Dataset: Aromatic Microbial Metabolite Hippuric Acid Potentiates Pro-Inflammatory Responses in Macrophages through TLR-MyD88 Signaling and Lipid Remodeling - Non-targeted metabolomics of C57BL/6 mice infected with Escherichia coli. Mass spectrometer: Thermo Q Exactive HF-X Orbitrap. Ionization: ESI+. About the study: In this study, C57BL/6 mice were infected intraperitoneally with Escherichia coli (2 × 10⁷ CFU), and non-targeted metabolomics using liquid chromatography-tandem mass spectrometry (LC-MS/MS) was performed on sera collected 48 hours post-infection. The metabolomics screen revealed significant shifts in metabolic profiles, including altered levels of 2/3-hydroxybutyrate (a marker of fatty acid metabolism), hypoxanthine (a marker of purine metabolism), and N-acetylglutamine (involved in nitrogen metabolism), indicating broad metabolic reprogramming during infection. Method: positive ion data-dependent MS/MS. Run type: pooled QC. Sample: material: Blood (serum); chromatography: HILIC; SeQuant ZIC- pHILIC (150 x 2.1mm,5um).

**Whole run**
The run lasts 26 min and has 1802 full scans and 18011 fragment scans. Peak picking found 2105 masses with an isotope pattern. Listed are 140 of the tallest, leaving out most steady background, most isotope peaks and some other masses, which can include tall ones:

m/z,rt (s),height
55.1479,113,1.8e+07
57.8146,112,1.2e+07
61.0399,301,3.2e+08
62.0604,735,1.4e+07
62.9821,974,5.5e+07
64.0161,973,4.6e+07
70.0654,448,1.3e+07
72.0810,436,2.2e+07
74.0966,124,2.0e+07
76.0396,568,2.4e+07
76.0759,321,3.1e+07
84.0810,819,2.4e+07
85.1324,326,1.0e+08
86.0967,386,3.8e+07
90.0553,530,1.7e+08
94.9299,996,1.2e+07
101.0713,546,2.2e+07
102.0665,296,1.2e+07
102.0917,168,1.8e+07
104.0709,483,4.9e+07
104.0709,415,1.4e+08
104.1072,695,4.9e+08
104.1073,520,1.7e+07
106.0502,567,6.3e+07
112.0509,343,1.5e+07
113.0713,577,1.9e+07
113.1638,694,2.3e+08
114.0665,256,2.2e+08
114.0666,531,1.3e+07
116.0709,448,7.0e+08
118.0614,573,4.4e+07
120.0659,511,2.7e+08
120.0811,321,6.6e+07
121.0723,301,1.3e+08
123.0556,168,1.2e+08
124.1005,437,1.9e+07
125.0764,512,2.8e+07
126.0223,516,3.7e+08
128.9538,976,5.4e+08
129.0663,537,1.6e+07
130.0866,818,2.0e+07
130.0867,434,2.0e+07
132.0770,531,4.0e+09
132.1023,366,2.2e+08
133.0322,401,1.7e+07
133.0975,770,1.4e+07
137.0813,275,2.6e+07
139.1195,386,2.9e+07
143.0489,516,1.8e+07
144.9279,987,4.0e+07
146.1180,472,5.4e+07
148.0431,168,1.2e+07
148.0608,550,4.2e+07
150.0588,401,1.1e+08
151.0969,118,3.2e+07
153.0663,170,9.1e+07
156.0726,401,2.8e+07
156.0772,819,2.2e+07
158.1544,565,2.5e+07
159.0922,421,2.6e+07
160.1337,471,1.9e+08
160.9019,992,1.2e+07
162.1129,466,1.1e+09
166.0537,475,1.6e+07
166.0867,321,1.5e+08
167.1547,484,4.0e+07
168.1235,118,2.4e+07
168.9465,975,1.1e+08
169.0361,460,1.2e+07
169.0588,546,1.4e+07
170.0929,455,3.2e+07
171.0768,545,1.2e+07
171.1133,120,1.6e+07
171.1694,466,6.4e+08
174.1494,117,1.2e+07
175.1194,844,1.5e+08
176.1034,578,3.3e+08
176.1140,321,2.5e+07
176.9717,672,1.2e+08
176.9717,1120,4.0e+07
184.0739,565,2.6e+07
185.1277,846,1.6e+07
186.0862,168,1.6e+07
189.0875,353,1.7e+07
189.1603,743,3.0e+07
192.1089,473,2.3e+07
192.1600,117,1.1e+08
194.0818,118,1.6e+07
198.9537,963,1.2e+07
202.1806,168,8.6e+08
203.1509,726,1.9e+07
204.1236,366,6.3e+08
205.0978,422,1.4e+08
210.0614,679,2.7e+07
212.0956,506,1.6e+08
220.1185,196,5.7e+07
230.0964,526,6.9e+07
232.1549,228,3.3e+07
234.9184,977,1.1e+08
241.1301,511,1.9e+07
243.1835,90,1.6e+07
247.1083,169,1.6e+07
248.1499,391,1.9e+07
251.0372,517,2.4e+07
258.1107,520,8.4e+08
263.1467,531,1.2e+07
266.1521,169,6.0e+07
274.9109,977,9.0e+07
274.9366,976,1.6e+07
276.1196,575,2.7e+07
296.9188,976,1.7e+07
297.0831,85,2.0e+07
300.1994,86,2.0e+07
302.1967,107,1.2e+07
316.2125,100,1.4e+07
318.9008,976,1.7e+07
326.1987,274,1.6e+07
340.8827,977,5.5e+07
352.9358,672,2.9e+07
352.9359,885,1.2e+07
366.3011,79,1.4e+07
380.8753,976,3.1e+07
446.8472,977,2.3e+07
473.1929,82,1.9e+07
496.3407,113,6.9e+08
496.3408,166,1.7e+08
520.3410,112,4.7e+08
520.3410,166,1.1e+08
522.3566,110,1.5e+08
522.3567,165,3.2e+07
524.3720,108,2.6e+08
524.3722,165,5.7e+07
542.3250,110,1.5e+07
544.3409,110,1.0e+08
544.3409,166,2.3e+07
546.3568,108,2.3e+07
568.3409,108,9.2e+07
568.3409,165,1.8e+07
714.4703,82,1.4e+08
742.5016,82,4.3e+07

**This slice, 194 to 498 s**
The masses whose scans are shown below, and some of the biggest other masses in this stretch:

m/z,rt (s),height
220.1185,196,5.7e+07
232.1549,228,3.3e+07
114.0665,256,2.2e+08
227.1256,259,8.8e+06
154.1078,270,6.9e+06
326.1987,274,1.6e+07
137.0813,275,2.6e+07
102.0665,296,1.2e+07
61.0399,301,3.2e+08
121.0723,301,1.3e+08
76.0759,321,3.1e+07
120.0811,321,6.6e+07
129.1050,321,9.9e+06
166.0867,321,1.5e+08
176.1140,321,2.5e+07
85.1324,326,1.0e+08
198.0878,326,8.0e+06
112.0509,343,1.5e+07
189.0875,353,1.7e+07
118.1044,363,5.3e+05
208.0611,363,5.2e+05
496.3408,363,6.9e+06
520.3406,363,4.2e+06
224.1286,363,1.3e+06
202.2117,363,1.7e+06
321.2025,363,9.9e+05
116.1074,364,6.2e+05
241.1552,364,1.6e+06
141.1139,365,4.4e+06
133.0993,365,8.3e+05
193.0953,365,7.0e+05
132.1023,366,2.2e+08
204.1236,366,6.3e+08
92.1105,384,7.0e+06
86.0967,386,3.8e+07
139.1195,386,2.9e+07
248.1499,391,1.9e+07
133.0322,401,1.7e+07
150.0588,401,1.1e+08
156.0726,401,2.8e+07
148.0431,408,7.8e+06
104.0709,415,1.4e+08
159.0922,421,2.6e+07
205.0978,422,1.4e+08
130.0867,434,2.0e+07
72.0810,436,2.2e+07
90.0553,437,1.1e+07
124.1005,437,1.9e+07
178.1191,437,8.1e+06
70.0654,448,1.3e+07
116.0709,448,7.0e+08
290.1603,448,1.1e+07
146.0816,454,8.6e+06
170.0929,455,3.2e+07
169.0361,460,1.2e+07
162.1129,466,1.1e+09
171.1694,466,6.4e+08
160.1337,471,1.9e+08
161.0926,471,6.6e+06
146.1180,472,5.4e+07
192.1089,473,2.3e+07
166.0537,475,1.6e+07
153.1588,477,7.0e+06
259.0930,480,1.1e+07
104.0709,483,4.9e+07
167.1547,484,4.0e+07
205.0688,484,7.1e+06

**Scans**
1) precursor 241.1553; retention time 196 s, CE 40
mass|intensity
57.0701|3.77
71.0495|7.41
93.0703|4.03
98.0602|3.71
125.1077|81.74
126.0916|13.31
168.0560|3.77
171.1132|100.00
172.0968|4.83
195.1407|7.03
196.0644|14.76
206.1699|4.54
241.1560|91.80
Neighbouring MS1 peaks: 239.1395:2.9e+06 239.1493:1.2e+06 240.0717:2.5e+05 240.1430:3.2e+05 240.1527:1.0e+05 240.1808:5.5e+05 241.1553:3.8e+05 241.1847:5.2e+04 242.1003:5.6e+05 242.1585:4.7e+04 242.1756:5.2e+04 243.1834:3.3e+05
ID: Composition C12H21N2O3+; not identified further. Estimated probability 0.91. Likely class: Carboxylic acids and derivatives.
Annotated peaks:
- 71.0495 C4H7O+
- 93.0703 C7H9+
- 125.1077 C7H13N2+
- 126.0916 C7H12NO+
- 171.1132 C8H15N2O2+ (loss of C4H6O)
- 172.0968 C8H14NO3+ (loss of C4H7N)
- 241.1560 C12H21N2O3+ (precursor)

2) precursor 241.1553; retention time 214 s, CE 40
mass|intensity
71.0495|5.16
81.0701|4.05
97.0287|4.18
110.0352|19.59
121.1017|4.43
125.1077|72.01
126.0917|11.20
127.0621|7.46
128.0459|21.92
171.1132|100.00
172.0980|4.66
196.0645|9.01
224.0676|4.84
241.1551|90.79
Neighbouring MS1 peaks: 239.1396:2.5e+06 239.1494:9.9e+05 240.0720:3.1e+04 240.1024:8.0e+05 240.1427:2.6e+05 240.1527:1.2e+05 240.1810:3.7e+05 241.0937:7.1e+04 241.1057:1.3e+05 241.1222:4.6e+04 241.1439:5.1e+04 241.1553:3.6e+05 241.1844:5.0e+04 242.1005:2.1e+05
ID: Composition C12H21N2O3+; not identified further. Estimated probability 0.91.
Annotated peaks:
- 71.0495 C4H7O+
- 81.0701 C6H9+
- 97.0287 C5H5O2+
- 121.1017 C9H13+
- 125.1077 C7H13N2+
- 126.0917 C7H12NO+
- 171.1132 C8H15N2O2+ (loss of C4H6O)
- 172.0980 C8H14NO3+ (loss of C4H7N)
- 241.1551 C12H21N2O3+ (precursor)

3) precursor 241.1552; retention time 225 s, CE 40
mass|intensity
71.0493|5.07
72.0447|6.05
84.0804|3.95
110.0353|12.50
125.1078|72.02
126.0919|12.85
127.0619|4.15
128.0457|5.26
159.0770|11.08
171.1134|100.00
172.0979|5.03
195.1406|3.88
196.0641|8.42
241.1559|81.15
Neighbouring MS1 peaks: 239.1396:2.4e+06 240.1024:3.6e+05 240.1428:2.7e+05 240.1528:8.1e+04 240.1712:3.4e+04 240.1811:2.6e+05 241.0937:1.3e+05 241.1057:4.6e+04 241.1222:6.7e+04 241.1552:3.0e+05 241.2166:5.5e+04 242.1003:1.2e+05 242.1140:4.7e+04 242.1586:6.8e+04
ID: Composition C12H21N2O3+; not identified further. Estimated probability 0.91.
Annotated peaks:
- 71.0493 C4H7O+
- 72.0447 C3H6NO+
- 125.1078 C7H13N2+
- 126.0919 C7H12NO+
- 159.0770 C6H11N2O3+ (loss of C6H10)
- 171.1134 C8H15N2O2+ (loss of C4H6O)
- 172.0979 C8H14NO3+ (loss of C4H7N)
- 241.1559 C12H21N2O3+ (precursor)

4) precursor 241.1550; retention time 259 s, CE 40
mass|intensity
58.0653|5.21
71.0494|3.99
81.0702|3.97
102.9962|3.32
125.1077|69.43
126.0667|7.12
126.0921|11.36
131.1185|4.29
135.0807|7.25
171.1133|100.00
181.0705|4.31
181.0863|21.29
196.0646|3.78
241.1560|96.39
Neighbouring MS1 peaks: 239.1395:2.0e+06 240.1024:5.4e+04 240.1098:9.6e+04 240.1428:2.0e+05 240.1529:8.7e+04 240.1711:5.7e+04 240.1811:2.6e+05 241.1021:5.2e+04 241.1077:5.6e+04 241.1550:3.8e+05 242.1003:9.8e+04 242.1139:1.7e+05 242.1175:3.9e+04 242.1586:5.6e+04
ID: Composition C12H21N2O3+; not identified further. Estimated probability 0.91.
Annotated peaks:
- 58.0653 C3H8N+
- 125.1077 C7H13N2+
- 126.0921 C7H12NO+
- 131.1185 C6H15N2O+
- 135.0807 C9H11O+
- 171.1133 C8H15N2O2+ (loss of C4H6O)
- 181.0863 C10H13O3+ (loss of C2H8N2)
- 241.1560 C12H21N2O3+ (precursor)

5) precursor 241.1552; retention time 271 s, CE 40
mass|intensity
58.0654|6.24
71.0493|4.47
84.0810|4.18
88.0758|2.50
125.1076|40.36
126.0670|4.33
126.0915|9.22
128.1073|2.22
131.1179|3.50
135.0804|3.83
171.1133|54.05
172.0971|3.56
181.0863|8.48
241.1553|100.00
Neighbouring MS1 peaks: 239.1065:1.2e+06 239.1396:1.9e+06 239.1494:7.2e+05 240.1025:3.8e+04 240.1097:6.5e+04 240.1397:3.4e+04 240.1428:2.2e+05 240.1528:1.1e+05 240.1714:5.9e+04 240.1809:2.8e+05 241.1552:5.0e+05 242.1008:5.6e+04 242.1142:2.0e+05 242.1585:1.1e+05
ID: Ion formula probably C12H21N2O3+. Estimated probability 0.78.
Annotated peaks:
- 58.0654 C3H8N+
- 71.0493 C4H7O+
- 84.0810 C5H10N+
- 88.0758 C4H10NO+
- 125.1076 C7H13N2+
- 126.0915 C7H12NO+
- 128.1073 C7H14NO+
- 131.1179 C6H15N2O+
- 135.0804 C9H11O+
- 171.1133 C8H15N2O2+ (loss of C4H6O)
- 172.0971 C8H14NO3+ (loss of C4H7N)
- 181.0863 C10H13O3+ (loss of C2H8N2)
- 241.1553 C12H21N2O3+ (precursor)

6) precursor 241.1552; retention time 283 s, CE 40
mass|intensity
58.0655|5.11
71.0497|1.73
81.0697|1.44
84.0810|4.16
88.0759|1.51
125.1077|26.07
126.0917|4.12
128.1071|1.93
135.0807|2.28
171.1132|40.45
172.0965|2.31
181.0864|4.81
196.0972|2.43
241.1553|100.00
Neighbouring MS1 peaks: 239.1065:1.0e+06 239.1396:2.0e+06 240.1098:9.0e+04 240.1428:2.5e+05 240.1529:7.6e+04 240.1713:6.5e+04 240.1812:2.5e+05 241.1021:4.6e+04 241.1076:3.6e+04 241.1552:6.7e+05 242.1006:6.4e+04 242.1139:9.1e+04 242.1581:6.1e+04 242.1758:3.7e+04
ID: Ion formula probably C12H21N2O3+. Estimated probability 0.78.
Annotated peaks:
- 58.0655 C3H8N+
- 71.0497 C4H7O+
- 84.0810 C5H10N+
- 125.1077 C7H13N2+
- 126.0917 C7H12NO+
- 128.1071 C7H14NO+
- 135.0807 C9H11O+
- 171.1132 C8H15N2O2+ (loss of C4H6O)
- 172.0965 C8H14NO3+ (loss of C4H7N)
- 181.0864 C10H13O3+ (loss of C2H8N2)
- 196.0972 C10H14NO3+ (loss of C2H7N)
- 241.1553 C12H21N2O3+ (precursor)

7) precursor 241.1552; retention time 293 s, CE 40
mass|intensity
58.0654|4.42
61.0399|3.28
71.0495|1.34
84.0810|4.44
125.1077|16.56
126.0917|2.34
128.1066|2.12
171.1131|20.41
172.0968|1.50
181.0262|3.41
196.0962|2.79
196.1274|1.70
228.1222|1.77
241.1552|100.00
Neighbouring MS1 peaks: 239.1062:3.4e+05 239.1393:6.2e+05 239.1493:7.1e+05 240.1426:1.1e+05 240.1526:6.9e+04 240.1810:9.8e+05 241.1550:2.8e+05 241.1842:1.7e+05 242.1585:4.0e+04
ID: Ion formula probably C12H21N2O3+. Estimated probability 0.78.
Annotated peaks:
- 58.0654 C3H8N+
- 71.0495 C4H7O+
- 84.0810 C5H10N+
- 125.1077 C7H13N2+
- 126.0917 C7H12NO+
- 128.1066 C7H14NO+
- 171.1131 C8H15N2O2+ (loss of C4H6O)
- 172.0968 C8H14NO3+ (loss of C4H7N)
- 241.1552 C12H21N2O3+ (precursor)

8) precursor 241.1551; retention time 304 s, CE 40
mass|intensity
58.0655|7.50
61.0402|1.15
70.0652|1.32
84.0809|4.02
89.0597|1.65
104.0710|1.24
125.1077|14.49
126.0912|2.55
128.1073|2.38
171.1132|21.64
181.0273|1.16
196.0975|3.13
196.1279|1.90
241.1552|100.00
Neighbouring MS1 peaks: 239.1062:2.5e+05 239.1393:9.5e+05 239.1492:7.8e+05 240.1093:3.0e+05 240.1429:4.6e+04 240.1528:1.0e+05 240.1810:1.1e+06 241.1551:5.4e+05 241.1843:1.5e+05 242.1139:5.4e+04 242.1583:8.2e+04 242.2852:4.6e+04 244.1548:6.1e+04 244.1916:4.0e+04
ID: Ion formula probably C12H21N2O3+. Estimated probability 0.78.
Annotated peaks:
- 58.0655 C3H8N+
- 70.0652 C4H8N+
- 84.0809 C5H10N+
- 104.0710 C4H10NO2+
- 125.1077 C7H13N2+
- 126.0912 C7H12NO+
- 128.1073 C7H14NO+
- 171.1132 C8H15N2O2+ (loss of C4H6O)
- 196.0975 C10H14NO3+ (loss of C2H7N)
- 241.1552 C12H21N2O3+ (precursor)

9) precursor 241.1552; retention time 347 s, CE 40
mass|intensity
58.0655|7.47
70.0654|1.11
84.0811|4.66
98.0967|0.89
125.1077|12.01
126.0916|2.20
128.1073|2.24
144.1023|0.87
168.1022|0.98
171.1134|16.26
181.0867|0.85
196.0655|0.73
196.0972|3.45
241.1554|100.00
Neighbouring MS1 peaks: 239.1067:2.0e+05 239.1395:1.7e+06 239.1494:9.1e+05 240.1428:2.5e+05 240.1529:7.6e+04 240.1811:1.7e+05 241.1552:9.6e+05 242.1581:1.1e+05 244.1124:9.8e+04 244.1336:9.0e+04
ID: Ion formula probably C12H21N2O3+. Estimated probability 0.78.
Annotated peaks:
- 58.0655 C3H8N+
- 70.0654 C4H8N+
- 84.0811 C5H10N+
- 98.0967 C6H12N+
- 125.1077 C7H13N2+
- 126.0916 C7H12NO+
- 128.1073 C7H14NO+
- 144.1023 C7H14NO2+ (loss of C5H7NO)
- 168.1022 C9H14NO2+ (loss of C3H7NO)
- 171.1134 C8H15N2O2+ (loss of C4H6O)
- 181.0867 C10H13O3+ (loss of C2H8N2)
- 196.0972 C10H14NO3+ (loss of C2H7N)
- 241.1554 C12H21N2O3+ (precursor)

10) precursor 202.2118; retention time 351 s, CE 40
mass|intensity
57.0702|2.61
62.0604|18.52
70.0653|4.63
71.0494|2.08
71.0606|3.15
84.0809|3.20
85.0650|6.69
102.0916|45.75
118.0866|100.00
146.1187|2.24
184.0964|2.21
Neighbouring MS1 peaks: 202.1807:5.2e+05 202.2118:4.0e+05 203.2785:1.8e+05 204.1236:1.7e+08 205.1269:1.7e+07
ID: Unassigned. The spectrum may be mixed.

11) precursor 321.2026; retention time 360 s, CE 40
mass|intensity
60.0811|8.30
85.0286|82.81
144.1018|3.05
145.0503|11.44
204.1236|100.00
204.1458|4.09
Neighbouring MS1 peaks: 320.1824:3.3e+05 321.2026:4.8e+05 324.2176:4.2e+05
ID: Ion formula probably C14H29N2O6+. Estimated probability 0.67.
Annotated peaks:
- 60.0811 C3H10N+
- 85.0286 C4H5O2+
- 145.0503 C6H9O4+
- 204.1236 C9H18NO4+

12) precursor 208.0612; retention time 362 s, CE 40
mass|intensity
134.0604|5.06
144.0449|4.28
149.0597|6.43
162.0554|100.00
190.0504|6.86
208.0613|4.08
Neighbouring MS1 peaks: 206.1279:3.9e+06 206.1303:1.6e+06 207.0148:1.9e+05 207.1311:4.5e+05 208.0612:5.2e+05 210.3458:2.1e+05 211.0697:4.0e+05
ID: Ion C10H10NO4+, likely [M+H]+ of C10H9NO4; structure open. Estimated probability 0.96.
Annotated peaks:
- 134.0604 C8H8NO+ (loss of C2H2O3)
- 144.0449 C9H6NO+ (loss of CH2O2 + H2O)
- 149.0597 C9H9O2+ (loss of CHNO2)
- 162.0554 C9H8NO2+ (loss of CH2O2)
- 190.0504 C10H8NO3+ (loss of H2O)
- 208.0613 C10H10NO4+ (precursor)
Chance of each structure for C10H9NO4 [M+H]+:
- 0.08 2-(6-hydroxy-2-oxo-1,3-dihydroindol-3-yl)acetic acid, O=C(O)CC1C(=O)Nc2cc(O)ccc21
- 0.07 2-(7-hydroxy-2-oxo-1,3-dihydroindol-3-yl)acetic acid, O=C(O)CC1C(=O)Nc2c(O)cccc21
- 0.05 2-(5-hydroxy-2-oxo-1,3-dihydroindol-3-yl)acetic acid, O=C(O)CC1C(=O)Nc2ccc(O)cc21 (in silico)
- 0.80 not listed

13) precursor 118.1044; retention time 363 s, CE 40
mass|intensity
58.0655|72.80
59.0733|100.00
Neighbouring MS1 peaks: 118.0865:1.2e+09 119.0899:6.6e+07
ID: Ion formula probably C6H14NO+. The selected precursor is its M+2 isotope peak. Estimated probability 0.73. The spectrum may be mixed.

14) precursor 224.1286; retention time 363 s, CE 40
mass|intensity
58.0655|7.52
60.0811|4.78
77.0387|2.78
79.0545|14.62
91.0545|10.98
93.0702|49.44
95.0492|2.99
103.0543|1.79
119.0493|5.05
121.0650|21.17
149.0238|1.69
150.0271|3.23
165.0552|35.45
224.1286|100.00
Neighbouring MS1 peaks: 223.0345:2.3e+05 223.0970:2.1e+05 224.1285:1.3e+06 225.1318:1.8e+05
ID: Composition C12H18NO3+; not identified further. Estimated probability 1.00.
Annotated peaks:
- 58.0655 C3H8N+
- 60.0811 C3H10N+
- 77.0387 C6H5+
- 79.0545 C6H7+
- 91.0545 C7H7+
- 93.0702 C7H9+
- 95.0492 C6H7O+
- 119.0493 C8H7O+
- 121.0650 C8H9O+
- 165.0552 C9H9O3+ (loss of C3H9N)
- 224.1286 C12H18NO3+ (precursor)
Chance of each structure for C12H18NO3 [M]+:
- 0.10 tyrosine betaine, C[N+](C)(C)C(Cc1ccc(O)cc1)C(=O)O
- 0.05 C[N+](C)(C)CC(OC(=O)O)c1ccccc1 (in silico)
- 0.85 not listed

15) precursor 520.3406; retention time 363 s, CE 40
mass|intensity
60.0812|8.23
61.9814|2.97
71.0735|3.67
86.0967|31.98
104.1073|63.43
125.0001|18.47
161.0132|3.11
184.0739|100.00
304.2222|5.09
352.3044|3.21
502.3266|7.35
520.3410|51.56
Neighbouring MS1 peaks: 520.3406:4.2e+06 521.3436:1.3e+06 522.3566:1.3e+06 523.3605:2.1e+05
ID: Fragments are those of a lysophosphatidylcholine. Mass fits LPC 18:2, C26H50NO7P, as [M+H]+. The chain is known only by its carbons and double bonds.
Annotated peaks:
- 60.0812 C3H10N+
- 86.0967 C5H12N+
- 104.1073 C5H14NO+
- 125.0001 C2H6O4P+
- 184.0739 C5H15NO4P+
- 520.3410 C26H51NO7P+ (precursor)

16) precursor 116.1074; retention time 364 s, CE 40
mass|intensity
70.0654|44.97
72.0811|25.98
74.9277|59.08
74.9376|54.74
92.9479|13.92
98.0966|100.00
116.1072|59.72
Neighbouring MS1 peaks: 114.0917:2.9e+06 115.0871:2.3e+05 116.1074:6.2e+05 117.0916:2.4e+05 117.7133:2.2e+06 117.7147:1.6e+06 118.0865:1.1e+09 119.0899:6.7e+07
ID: Composition C6H14NO+; not identified further. Estimated probability 1.00.
Annotated peaks:
- 70.0654 C4H8N+ (loss of C2H6O)
- 72.0811 C4H10N+ (loss of C2H4O)
- 98.0966 C6H12N+ (loss of H2O)
- 116.1072 C6H14NO+ (precursor)

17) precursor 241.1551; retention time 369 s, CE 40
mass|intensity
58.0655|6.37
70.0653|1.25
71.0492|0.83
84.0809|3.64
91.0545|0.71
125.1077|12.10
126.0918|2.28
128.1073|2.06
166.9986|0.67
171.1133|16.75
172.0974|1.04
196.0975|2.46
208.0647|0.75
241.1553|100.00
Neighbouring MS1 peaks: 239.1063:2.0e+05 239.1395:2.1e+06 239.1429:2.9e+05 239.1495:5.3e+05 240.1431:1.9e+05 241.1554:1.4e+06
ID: Ion formula probably C12H21N2O3+. Estimated probability 0.78.
Annotated peaks:
- 58.0655 C3H8N+
- 70.0653 C4H8N+
- 71.0492 C4H7O+
- 84.0809 C5H10N+
- 91.0545 C7H7+
- 125.1077 C7H13N2+
- 126.0918 C7H12NO+
- 128.1073 C7H14NO+
- 171.1133 C8H15N2O2+ (loss of C4H6O)
- 172.0974 C8H14NO3+ (loss of C4H7N)
- 196.0975 C10H14NO3+ (loss of C2H7N)
- 241.1553 C12H21N2O3+ (precursor)

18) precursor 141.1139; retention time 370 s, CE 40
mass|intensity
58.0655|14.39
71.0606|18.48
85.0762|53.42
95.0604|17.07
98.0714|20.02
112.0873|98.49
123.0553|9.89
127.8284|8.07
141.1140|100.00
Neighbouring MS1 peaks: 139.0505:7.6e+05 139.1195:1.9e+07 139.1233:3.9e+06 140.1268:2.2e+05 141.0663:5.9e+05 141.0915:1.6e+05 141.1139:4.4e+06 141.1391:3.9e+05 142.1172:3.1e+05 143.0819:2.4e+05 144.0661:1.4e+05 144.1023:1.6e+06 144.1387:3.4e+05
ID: [M+H]+ of Methenamine (C6H12N4); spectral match. C1N2CN3CN1CN(C2)C3.
Annotated peaks:
- 58.0655 C3H8N+ (loss of C3H5N3)
- 71.0606 C3H7N2+ (loss of C3H6N2)
- 85.0762 C4H9N2+ (loss of C2H4N2)
- 98.0714 C4H8N3+ (loss of C2H5N)
- 112.0873 C5H10N3+ (loss of CH3N)
- 141.1140 C6H13N4+ (precursor)

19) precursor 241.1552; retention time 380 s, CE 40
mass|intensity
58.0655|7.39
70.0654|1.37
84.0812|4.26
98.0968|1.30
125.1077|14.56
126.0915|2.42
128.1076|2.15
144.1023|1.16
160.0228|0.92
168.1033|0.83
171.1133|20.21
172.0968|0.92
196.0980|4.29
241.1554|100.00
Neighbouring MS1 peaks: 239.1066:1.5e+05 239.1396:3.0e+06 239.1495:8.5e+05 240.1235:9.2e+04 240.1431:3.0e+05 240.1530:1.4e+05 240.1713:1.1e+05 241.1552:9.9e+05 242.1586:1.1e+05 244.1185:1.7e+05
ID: Ion formula probably C12H21N2O3+. Estimated probability 0.78.
Annotated peaks:
- 58.0655 C3H8N+
- 70.0654 C4H8N+
- 84.0812 C5H10N+
- 98.0968 C6H12N+
- 125.1077 C7H13N2+
- 126.0915 C7H12NO+
- 128.1076 C7H14NO+
- 144.1023 C7H14NO2+ (loss of C5H7NO)
- 168.1033 C9H14NO2+ (loss of C3H7NO)
- 171.1133 C8H15N2O2+ (loss of C4H6O)
- 172.0968 C8H14NO3+ (loss of C4H7N)
- 196.0980 C10H14NO3+ (loss of C2H7N)
- 241.1554 C12H21N2O3+ (precursor)

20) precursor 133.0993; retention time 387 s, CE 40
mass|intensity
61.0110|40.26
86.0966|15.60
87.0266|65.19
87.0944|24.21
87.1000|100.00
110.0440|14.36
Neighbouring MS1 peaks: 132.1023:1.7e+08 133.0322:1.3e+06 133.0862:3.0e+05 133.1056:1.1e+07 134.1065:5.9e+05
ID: Not annotated. The spectrum may be mixed.

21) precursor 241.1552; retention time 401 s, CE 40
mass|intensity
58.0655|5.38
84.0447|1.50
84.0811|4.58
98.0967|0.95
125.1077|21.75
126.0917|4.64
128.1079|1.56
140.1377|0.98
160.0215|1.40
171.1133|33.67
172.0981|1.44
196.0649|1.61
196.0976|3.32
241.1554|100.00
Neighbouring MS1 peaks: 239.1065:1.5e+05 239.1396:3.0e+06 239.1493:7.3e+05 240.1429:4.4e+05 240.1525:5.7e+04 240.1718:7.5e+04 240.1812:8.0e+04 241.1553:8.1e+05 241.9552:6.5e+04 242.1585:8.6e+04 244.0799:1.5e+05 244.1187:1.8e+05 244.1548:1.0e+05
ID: Ion formula probably C12H21N2O3+. Estimated probability 0.78.
Annotated peaks:
- 58.0655 C3H8N+
- 84.0447 C4H6NO+
- 84.0811 C5H10N+
- 125.1077 C7H13N2+
- 126.0917 C7H12NO+
- 128.1079 C7H14NO+
- 171.1133 C8H15N2O2+ (loss of C4H6O)
- 172.0981 C8H14NO3+ (loss of C4H7N)
- 196.0976 C10H14NO3+ (loss of C2H7N)
- 241.1554 C12H21N2O3+ (precursor)

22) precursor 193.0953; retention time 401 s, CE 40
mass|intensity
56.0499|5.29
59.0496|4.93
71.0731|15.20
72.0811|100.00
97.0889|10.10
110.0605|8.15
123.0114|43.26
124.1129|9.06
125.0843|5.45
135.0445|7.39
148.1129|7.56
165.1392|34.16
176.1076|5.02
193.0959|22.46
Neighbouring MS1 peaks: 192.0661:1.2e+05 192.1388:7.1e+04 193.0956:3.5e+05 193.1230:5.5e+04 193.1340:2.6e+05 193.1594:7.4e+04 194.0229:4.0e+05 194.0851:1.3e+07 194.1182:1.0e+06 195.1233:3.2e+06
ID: Composition C8H14N2NaO2+; not identified further. Another ion of the same compound would help confirm this. Estimated probability 0.94.
Annotated peaks:
- 56.0499 C3H6N+
- 59.0496 C3H7O+
- 72.0811 C4H10N+
- 110.0605 C6H8NO+ (loss of C2H6NNaO)
- 124.1129 C8H14N+ (loss of NNaO2)
- 193.0959 C8H14N2NaO2+ (precursor)

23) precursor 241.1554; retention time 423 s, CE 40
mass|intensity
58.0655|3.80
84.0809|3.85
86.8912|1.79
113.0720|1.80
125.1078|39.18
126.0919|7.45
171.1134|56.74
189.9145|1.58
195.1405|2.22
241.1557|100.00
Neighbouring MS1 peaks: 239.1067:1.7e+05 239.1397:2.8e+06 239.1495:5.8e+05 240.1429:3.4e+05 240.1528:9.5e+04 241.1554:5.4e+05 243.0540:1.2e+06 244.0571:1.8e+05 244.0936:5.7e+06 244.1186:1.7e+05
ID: Composition C12H21N2O3+; not identified further. Estimated probability 0.91.
Annotated peaks:
- 58.0655 C3H8N+
- 84.0809 C5H10N+
- 125.1078 C7H13N2+
- 126.0919 C7H12NO+
- 171.1134 C8H15N2O2+ (loss of C4H6O)
- 241.1557 C12H21N2O3+ (precursor)

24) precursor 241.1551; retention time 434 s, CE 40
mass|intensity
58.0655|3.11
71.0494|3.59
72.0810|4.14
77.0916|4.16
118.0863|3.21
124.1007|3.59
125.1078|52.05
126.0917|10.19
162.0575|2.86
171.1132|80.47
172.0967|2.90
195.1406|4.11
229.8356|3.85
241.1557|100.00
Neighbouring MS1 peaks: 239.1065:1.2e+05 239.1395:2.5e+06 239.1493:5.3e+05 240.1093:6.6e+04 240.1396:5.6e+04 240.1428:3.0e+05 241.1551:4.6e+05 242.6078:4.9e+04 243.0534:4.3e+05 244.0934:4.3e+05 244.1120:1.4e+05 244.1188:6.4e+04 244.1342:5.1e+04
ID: Composition C12H21N2O3+; not identified further. Estimated probability 0.91.
Annotated peaks:
- 71.0494 C4H7O+
- 72.0810 C4H10N+
- 125.1078 C7H13N2+
- 126.0917 C7H12NO+
- 171.1132 C8H15N2O2+ (loss of C4H6O)
- 241.1557 C12H21N2O3+ (precursor)

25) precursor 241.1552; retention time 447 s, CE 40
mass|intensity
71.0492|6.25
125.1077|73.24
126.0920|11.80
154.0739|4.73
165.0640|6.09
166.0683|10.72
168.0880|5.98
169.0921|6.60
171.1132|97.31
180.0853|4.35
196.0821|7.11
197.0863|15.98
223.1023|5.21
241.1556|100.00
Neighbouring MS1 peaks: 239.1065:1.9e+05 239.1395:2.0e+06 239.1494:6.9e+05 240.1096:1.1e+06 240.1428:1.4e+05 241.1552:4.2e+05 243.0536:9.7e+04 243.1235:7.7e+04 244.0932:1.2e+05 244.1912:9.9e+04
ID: Composition C12H21N2O3+; not identified further. Estimated probability 0.91.
Annotated peaks:
- 71.0492 C4H7O+
- 125.1077 C7H13N2+
- 126.0920 C7H12NO+
- 171.1132 C8H15N2O2+ (loss of C4H6O)
- 241.1556 C12H21N2O3+ (precursor)

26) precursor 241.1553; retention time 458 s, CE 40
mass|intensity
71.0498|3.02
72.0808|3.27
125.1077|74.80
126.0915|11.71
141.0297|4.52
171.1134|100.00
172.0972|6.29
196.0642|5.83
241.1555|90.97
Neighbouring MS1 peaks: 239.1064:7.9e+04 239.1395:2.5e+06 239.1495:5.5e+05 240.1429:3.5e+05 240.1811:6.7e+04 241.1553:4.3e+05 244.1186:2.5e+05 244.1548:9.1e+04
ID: Composition C12H21N2O3+; not identified further. Estimated probability 0.91.
Annotated peaks:
- 125.1077 C7H13N2+
- 126.0915 C7H12NO+
- 141.0297 C5H5N2O3+
- 171.1134 C8H15N2O2+ (loss of C4H6O)
- 172.0972 C8H14NO3+ (loss of C4H7N)
- 241.1555 C12H21N2O3+ (precursor)

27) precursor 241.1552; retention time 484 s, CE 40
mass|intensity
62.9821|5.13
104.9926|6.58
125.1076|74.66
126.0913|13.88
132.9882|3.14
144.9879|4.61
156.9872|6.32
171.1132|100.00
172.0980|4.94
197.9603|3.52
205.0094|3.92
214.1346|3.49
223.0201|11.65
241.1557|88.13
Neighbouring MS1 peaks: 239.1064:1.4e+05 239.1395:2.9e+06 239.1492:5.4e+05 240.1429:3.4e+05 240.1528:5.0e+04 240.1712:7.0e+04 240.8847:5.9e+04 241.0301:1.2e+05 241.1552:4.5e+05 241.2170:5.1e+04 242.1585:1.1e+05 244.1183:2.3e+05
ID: Composition C12H21N2O3+; not identified further. Estimated probability 0.91.
Annotated peaks:
- 125.1076 C7H13N2+
- 126.0913 C7H12NO+
- 171.1132 C8H15N2O2+ (loss of C4H6O)
- 172.0980 C8H14NO3+ (loss of C4H7N)
- 241.1557 C12H21N2O3+ (precursor)

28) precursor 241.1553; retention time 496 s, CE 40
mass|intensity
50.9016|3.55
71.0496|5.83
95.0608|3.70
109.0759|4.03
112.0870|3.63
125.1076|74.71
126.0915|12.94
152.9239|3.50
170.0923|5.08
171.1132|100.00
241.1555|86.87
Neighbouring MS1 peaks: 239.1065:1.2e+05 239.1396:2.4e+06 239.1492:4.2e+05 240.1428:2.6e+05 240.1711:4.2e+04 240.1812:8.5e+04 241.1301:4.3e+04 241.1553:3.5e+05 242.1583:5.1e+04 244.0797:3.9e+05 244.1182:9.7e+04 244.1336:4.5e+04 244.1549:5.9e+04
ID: Composition C12H21N2O3+; not identified further. Estimated probability 0.91.
Annotated peaks:
- 71.0496 C4H7O+
- 109.0759 C6H9N2+
- 125.1076 C7H13N2+
- 126.0915 C7H12NO+
- 171.1132 C8H15N2O2+ (loss of C4H6O)
- 241.1555 C12H21N2O3+ (precursor)

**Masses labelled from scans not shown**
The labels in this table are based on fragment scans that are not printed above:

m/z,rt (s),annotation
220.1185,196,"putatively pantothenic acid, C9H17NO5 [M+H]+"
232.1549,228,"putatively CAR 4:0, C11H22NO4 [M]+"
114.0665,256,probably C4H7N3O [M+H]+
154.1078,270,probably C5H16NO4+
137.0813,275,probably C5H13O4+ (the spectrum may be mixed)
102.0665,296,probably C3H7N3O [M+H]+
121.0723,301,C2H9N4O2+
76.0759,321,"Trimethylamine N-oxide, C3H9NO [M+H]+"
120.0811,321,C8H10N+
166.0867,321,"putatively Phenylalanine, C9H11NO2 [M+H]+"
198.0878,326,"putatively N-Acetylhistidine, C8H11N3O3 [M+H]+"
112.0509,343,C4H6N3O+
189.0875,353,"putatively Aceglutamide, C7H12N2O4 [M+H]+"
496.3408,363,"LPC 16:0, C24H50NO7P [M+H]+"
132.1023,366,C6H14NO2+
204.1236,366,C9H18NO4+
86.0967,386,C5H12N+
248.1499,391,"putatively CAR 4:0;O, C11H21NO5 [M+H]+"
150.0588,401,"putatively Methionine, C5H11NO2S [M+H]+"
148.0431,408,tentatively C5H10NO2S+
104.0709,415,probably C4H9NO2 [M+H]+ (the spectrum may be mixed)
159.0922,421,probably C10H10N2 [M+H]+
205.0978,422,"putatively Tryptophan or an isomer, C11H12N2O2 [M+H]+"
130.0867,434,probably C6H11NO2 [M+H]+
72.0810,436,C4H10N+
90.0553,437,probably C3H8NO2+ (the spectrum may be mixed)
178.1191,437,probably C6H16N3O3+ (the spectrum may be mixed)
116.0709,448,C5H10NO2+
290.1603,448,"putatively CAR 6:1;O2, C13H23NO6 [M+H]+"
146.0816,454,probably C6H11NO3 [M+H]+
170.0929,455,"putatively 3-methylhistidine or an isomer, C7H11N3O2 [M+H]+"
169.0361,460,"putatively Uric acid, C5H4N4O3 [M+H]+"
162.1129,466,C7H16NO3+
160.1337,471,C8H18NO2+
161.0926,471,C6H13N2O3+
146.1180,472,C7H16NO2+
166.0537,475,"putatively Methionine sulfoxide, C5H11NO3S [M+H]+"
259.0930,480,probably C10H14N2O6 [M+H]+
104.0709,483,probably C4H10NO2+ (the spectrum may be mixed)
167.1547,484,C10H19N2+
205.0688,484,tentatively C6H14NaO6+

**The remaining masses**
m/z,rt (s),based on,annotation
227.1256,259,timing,probably [2M+H]+ of the molecule that gives 114.0665 (C4H7N3O)
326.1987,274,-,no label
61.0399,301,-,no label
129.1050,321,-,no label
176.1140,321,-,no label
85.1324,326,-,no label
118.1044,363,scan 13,perhaps an isotope peak of C6H14NO+
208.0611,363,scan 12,probably C10H9NO4 [M+H]+
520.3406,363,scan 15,"LPC 18:2, C26H50NO7P [M+H]+"
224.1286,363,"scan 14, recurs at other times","C12H18NO3+ (perhaps background, or a peak's tail)"
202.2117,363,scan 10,no label
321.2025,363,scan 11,tentatively C14H29N2O6+
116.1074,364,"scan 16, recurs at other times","C6H14NO+ (perhaps background, or a peak's tail)"
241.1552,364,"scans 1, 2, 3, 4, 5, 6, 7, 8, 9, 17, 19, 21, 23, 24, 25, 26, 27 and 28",C12H21N2O3+
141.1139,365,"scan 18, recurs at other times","putatively Methenamine, C6H12N4 [M+H]+, usually a lab contaminant (perhaps background, or a peak's tail)"
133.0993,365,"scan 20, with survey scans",probably an isotope peak of 132.1023
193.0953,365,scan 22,probably C8H14N2NaO2+
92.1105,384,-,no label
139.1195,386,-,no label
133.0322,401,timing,probably [M+H-NH3]+ of the molecule that gives 150.0588 (putatively Methionine)
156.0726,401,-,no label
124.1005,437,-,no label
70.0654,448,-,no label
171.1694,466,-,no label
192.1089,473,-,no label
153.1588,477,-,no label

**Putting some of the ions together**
- At 256 s, 2 masses probably come from one molecule, C4H7N3O: 114.0665 [M+H]+ and 227.1256 [2M+H]+.
- At 401 s, 2 masses probably come from one molecule, putatively Methionine (C5H11NO2S): 150.0588 [M+H]+ and 133.0322 [M+H-NH3]+.